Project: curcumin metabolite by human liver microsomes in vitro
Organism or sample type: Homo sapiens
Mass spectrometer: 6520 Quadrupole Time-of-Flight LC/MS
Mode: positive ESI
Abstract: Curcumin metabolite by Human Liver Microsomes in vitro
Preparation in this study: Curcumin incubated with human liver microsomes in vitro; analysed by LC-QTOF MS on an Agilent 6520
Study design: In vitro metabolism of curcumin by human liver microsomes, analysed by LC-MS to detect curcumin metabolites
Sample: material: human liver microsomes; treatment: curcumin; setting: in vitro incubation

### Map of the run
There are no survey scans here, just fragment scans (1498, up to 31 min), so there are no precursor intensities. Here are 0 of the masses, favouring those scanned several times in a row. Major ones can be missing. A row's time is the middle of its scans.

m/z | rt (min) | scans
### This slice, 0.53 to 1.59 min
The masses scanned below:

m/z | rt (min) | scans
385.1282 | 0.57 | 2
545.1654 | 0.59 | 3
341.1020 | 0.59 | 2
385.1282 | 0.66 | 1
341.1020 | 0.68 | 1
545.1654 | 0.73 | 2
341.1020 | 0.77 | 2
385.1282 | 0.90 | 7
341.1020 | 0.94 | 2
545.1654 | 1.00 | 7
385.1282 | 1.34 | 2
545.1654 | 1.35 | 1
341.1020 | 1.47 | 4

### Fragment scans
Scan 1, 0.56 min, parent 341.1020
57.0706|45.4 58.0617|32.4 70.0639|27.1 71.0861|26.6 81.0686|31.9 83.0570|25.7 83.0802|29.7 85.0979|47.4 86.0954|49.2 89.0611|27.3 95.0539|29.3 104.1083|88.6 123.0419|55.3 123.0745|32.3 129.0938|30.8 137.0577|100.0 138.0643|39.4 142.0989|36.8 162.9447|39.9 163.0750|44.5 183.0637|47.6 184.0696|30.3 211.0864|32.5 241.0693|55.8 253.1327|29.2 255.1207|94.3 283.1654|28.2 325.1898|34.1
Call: Fragments with one fitting formula: 86.0954 C5H12N+, 71.0861 C5H11+, 57.0706 C4H9+. Often a marker: 86.0954 (leucine or isoleucine immonium); isomers are possible.

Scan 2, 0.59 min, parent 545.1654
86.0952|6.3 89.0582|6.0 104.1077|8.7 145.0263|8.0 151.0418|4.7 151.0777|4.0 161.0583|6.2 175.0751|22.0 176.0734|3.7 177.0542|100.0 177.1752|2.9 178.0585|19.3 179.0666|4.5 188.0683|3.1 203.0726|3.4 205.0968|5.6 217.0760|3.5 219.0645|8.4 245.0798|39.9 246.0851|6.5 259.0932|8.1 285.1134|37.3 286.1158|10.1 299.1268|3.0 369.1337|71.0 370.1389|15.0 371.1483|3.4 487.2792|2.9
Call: Likely Curcumin glucuronide, COc1cc(C=CC(=O)CC(=O)C=Cc2ccc(OC3OC(C(=O)O)C(O)C(O)C3O)c(OC)c2)ccc1O or a close isomer (C27H28O12, [M+H]+). Confidence 0.74. Class: Diarylheptanoids.
Assigned peaks: 369.1337: C21H21O6+; 245.0798: C14H13O4+; 219.0645: C12H11O4+; 177.0542: C10H9O3+; 175.0751: C11H11O2+; 161.0583: C10H9O2+

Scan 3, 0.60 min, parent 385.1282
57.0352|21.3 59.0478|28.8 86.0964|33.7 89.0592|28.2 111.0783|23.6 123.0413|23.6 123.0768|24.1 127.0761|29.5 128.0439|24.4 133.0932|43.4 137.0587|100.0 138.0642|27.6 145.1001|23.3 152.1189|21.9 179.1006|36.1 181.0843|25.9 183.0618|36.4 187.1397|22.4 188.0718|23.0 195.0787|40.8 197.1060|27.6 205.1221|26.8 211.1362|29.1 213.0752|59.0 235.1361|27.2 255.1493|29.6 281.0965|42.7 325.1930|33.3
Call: [M+Na]+ of C17H19FN4O4; best candidate, uncertain: Marbofloxacin, CN1CCN(c2c(F)cc3c(=O)c(C(=O)O)cn4c3c2OCN4C)CC1. A better scan would help confirm this. Confidence 0.58.
Ranked candidates for C17H19FN4O4 [M+Na]+: 58% Marbofloxacin, CN1CCN(c2c(F)cc3c(=O)c(C(=O)O)cn4c3c2OCN4C)CC1; 42% none of these
Assigned peaks: 281.0965: C16H12FN3O+•; 255.1493: C16H19N2O+; 188.0718: C8H11FNO3+; 183.0618: C7H12NaO4+; 145.1001: C11H13+; 137.0587: C8H9O2+; 123.0413: C5H8NaO2+; 111.0783: C5H12NaO+; 86.0964: C5H12N+

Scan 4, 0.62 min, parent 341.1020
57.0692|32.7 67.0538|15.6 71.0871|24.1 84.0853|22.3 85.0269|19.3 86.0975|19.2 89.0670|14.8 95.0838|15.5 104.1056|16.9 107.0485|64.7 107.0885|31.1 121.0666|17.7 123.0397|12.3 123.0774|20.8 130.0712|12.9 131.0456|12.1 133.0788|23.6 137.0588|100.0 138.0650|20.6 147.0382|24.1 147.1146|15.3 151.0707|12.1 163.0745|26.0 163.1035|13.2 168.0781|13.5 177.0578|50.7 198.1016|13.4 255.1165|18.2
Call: Fragments with one fitting formula: 67.0538 C5H7+, 57.0692 C4H9+.

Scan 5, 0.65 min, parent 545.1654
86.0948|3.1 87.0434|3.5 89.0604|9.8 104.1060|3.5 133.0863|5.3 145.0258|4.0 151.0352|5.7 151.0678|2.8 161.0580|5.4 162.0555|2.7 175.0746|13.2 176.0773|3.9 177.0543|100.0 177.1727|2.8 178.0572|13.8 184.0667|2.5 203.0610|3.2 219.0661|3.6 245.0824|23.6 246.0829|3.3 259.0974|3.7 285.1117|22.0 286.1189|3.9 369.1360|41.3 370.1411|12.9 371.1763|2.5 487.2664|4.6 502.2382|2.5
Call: Likely Curcumin glucuronide, COc1cc(C=CC(=O)CC(=O)C=Cc2ccc(OC3OC(C(=O)O)C(O)C(O)C3O)c(OC)c2)ccc1O or a close isomer (C27H28O12, [M+H]+). Confidence 0.73. Class: Diarylheptanoids.
Assigned peaks: 285.1117: C17H17O4+; 177.0543: C10H9O3+; 175.0746: C11H11O2+; 133.0863: C6H13O3+; 89.0604: C4H9O2+

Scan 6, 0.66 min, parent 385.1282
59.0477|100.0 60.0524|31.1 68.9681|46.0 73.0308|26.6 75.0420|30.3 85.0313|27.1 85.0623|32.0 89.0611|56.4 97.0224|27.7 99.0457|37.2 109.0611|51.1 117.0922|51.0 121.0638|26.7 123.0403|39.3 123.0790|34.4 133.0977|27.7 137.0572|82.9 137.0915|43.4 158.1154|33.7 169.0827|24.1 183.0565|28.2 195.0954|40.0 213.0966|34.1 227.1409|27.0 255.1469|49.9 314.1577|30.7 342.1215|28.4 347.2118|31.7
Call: [M+Na]+ of C17H19FN4O4; best candidate, uncertain: Marbofloxacin, CN1CCN(c2c(F)cc3c(=O)c(C(=O)O)cn4c3c2OCN4C)CC1. A better scan would help confirm this. Confidence 0.57.
Ranked candidates for C17H19FN4O4 [M+Na]+: 57% Marbofloxacin, CN1CCN(c2c(F)cc3c(=O)c(C(=O)O)cn4c3c2OCN4C)CC1; 43% none of these
Assigned peaks: 342.1215: C16H18FN3NaO3+ loss of HNCO; 255.1469: C16H19N2O+; 169.0827: C7H14NaO3+; 137.0915: C4H13N2O3+; 137.0572: C6H10NaO2+; 121.0638: C8H9O+

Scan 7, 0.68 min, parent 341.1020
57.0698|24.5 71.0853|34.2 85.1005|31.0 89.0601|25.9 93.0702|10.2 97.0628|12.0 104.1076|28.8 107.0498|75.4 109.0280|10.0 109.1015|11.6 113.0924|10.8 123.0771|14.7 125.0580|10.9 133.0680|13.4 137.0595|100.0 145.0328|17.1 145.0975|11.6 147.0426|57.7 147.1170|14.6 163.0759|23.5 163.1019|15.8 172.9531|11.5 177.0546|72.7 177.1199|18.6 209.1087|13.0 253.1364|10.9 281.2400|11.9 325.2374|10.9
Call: C19H17O6+; most likely C19H16O6 as [M+H]+. No structure assigned.

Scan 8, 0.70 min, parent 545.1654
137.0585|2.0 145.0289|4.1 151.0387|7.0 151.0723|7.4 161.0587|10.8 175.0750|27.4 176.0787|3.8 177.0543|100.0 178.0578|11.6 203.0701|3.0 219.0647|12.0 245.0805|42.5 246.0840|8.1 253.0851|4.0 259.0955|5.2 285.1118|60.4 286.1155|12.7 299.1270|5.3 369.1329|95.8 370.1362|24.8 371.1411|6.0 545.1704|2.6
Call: Likely Curcumin glucuronide, COc1cc(C=CC(=O)CC(=O)C=Cc2ccc(OC3OC(C(=O)O)C(O)C(O)C3O)c(OC)c2)ccc1O or a close isomer (C27H28O12, [M+H]+). Confidence 0.75. Class: Diarylheptanoids.
Assigned peaks: 545.1704: precursor; 369.1329: C21H21O6+; 299.1270: C18H19O4+; 285.1118: C17H17O4+; 259.0955: C15H15O4+; 253.0851: C16H13O3+; 245.0805: C14H13O4+; 219.0647: C12H11O4+; 177.0543: C10H9O3+; 175.0750: C11H11O2+; 161.0587: C10H9O2+; 151.0387: C8H7O3+; 145.0289: C9H5O2+

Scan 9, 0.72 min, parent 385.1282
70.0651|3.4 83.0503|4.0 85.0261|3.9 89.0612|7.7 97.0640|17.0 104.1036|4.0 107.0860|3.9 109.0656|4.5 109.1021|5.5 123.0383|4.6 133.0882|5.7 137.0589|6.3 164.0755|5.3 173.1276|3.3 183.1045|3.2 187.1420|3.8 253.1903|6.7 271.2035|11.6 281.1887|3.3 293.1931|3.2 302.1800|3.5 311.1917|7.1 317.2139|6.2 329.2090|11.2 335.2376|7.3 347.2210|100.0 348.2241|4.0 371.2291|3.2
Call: Tentative composition C17H19FN4NaO4+. A better scan would help confirm this. Some main peaks are unassigned, so the spectrum may be mixed.

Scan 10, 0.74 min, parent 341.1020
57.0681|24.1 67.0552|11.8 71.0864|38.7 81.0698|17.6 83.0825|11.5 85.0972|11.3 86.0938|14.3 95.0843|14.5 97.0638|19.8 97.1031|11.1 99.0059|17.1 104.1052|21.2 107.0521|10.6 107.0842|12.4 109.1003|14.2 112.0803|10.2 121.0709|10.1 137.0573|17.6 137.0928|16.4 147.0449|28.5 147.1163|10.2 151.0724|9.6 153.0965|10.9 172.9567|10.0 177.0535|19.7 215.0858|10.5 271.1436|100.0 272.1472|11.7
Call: The ion is C19H17O6+. A better scan would help confirm this. Some main peaks are unassigned, so the spectrum may be mixed.

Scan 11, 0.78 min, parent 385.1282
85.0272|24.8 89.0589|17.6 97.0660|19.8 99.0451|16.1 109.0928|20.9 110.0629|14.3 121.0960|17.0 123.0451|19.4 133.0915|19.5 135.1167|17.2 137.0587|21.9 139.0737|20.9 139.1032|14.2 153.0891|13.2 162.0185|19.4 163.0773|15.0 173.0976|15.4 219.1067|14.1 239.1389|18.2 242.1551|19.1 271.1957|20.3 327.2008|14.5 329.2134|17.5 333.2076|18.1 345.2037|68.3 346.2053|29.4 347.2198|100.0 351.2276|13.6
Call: Fragments with one fitting formula: 135.1167 C10H15+, 121.0960 C4H13N2O2+, 89.0589 C4H9O2+. Often a marker: 89.0589 (polyethylene glycol unit); isomers are possible.

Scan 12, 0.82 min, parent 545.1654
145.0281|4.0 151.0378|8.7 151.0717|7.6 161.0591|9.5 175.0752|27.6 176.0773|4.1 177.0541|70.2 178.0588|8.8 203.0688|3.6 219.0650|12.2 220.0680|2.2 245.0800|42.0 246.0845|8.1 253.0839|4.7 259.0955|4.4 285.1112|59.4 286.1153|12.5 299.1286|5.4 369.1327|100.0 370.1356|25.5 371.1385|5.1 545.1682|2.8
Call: Likely Curcumin glucuronide, COc1cc(C=CC(=O)CC(=O)C=Cc2ccc(OC3OC(C(=O)O)C(O)C(O)C3O)c(OC)c2)ccc1O or a close isomer (C27H28O12, [M+H]+). Confidence 0.75. Class: Diarylheptanoids.
Assigned peaks: 545.1682: precursor; 369.1327: C21H21O6+; 299.1286: C18H19O4+; 285.1112: C17H17O4+; 259.0955: C15H15O4+; 253.0839: C16H13O3+; 245.0800: C14H13O4+; 219.0650: C12H11O4+; 177.0541: C10H9O3+; 175.0752: C11H11O2+; 161.0591: C10H9O2+; 151.0378: C8H7O3+; 145.0281: C9H5O2+

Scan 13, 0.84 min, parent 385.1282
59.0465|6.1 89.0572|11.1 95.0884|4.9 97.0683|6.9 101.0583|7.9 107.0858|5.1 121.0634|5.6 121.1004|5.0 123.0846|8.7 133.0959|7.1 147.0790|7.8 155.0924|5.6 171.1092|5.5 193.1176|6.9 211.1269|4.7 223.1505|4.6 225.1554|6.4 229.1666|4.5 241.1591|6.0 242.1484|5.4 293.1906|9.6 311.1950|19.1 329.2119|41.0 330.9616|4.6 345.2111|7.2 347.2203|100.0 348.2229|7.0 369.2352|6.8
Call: Fragments with one fitting formula: 133.0959 C5H13N2O2+, 107.0858 C8H11+.

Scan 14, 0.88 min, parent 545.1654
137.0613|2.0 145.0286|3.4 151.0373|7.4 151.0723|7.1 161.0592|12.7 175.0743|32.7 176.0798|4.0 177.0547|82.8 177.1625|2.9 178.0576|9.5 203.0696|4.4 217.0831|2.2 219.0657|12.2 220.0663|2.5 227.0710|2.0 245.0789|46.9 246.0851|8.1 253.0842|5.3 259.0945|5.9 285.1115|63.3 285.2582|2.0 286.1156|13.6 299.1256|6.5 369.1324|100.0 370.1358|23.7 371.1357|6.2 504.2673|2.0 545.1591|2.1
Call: Likely Curcumin glucuronide, COc1cc(C=CC(=O)CC(=O)C=Cc2ccc(OC3OC(C(=O)O)C(O)C(O)C3O)c(OC)c2)ccc1O or a close isomer (C27H28O12, [M+H]+). Confidence 0.75. Class: Diarylheptanoids.
Assigned peaks: 545.1591: precursor; 369.1324: C21H21O6+; 299.1256: C18H19O4+; 285.1115: C17H17O4+; 259.0945: C15H15O4+; 253.0842: C16H13O3+; 245.0789: C14H13O4+; 219.0657: C12H11O4+; 203.0696: C12H11O3+; 177.0547: C10H9O3+; 175.0743: C11H11O2+; 161.0592: C10H9O2+

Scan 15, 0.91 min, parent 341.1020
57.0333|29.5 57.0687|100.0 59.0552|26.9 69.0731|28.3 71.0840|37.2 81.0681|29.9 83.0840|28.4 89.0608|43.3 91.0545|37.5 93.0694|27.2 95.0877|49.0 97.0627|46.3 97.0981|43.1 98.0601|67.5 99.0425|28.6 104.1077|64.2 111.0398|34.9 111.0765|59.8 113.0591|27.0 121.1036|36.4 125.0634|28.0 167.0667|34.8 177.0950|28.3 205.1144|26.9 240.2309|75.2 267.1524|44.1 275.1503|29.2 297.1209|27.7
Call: Fragments with one fitting formula: 104.1077 C5H14NO+, 98.0601 C5H8NO+, 93.0694 C7H9+, 91.0545 C7H7+, 57.0333 C3H5O+. Often a marker: 104.1077 (choline), 91.0545 (benzyl or tropylium); isomers are possible.

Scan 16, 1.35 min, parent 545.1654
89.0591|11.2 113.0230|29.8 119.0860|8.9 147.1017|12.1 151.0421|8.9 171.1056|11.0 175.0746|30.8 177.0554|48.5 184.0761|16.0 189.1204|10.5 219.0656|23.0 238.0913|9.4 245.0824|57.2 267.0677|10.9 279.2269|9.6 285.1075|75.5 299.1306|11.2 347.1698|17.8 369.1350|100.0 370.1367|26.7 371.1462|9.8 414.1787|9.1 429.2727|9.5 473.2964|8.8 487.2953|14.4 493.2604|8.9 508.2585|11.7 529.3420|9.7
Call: Fragments with one fitting formula: 147.1017 C7H15O3+, 119.0860 C9H11+, 113.0230 C5H5O3+, 89.0591 C4H9O2+.

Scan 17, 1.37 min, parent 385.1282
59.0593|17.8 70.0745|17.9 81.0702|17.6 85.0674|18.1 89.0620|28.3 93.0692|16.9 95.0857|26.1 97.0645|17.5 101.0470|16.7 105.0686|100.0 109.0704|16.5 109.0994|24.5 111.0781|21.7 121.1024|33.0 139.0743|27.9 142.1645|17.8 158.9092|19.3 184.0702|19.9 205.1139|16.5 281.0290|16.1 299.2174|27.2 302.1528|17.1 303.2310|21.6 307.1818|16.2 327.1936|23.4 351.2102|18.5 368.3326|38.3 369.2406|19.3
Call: Fragments with one fitting formula: 95.0857 C7H11+, 93.0692 C7H9+, 81.0702 C6H9+, 59.0593 C2H7N2+.

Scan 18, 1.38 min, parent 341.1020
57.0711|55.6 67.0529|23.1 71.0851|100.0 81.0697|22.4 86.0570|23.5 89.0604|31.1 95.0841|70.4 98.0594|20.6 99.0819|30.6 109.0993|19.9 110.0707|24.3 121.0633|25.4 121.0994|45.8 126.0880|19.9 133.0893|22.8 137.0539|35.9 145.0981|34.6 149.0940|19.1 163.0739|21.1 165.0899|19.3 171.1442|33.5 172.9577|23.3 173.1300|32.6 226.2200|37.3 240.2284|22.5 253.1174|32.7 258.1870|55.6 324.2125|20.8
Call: Fragments with one fitting formula: 110.0707 C5H8N3+, 89.0604 C4H9O2+, 81.0697 C6H9+, 71.0851 C5H11+. Often a marker: 110.0707 (histidine immonium), 89.0604 (polyethylene glycol unit); isomers are possible.

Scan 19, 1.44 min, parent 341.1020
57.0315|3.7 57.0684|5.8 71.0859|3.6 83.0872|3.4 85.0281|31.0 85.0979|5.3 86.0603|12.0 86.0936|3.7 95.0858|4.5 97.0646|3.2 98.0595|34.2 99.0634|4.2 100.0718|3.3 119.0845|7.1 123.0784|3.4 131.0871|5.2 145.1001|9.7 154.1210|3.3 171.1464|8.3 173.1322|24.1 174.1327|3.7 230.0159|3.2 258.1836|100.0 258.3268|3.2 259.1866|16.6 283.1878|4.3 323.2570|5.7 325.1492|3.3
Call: Tentative composition C19H17O6+. Some main peaks are unassigned, so the spectrum may be mixed.

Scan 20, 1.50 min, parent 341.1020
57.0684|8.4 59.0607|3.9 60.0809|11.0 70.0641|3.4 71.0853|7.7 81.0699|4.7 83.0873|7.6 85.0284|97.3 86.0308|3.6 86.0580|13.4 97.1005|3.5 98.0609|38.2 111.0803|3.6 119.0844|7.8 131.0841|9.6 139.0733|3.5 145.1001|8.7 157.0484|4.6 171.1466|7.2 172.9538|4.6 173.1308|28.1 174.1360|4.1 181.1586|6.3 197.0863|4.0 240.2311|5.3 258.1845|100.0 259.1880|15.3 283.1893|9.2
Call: Tentative composition C19H17O6+. Some main peaks are unassigned, so the spectrum may be mixed.

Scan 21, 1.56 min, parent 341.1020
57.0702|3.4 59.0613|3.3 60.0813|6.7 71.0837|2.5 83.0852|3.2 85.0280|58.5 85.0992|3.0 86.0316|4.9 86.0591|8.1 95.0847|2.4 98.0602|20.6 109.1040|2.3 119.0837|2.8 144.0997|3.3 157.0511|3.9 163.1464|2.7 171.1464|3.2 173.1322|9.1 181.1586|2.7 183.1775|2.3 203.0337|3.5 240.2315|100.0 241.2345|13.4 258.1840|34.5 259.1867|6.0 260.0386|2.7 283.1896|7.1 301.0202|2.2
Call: Tentative composition C19H17O6+. Some main peaks are unassigned, so the spectrum may be mixed.

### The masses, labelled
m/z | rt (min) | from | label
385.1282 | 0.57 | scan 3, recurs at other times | tentatively Marbofloxacin, C17H19FN4O4 [M+Na]+ (perhaps background, or a peak's tail)
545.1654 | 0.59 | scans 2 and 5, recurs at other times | likely Curcumin glucuronide or an isomer, C27H28O12 [M+H]+ (perhaps background, or a peak's tail)
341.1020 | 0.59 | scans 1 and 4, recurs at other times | unassigned (perhaps background, or a peak's tail)
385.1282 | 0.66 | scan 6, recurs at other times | tentatively Marbofloxacin, C17H19FN4O4 [M+Na]+ (perhaps background, or a peak's tail)
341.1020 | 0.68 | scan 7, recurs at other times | probably C19H16O6 [M+H]+ (perhaps background, or a peak's tail)
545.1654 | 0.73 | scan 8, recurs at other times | likely Curcumin glucuronide or an isomer, C27H28O12 [M+H]+ (perhaps background, or a peak's tail)
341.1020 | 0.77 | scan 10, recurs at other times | probably C19H17O6+ (the spectrum may be mixed) (perhaps background, or a peak's tail)
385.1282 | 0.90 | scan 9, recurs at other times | tentatively C17H19FN4NaO4+ (the spectrum may be mixed) (perhaps background, or a peak's tail)
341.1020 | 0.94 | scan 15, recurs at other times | unassigned (perhaps background, or a peak's tail)
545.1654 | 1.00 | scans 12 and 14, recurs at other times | likely Curcumin glucuronide or an isomer, C27H28O12 [M+H]+ (perhaps background, or a peak's tail)
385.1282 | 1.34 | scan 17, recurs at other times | unassigned (perhaps background, or a peak's tail)
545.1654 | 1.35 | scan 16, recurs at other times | unassigned (perhaps background, or a peak's tail)
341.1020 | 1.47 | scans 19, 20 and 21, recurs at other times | tentatively C19H17O6+ (the spectrum may be mixed) (perhaps background, or a peak's tail)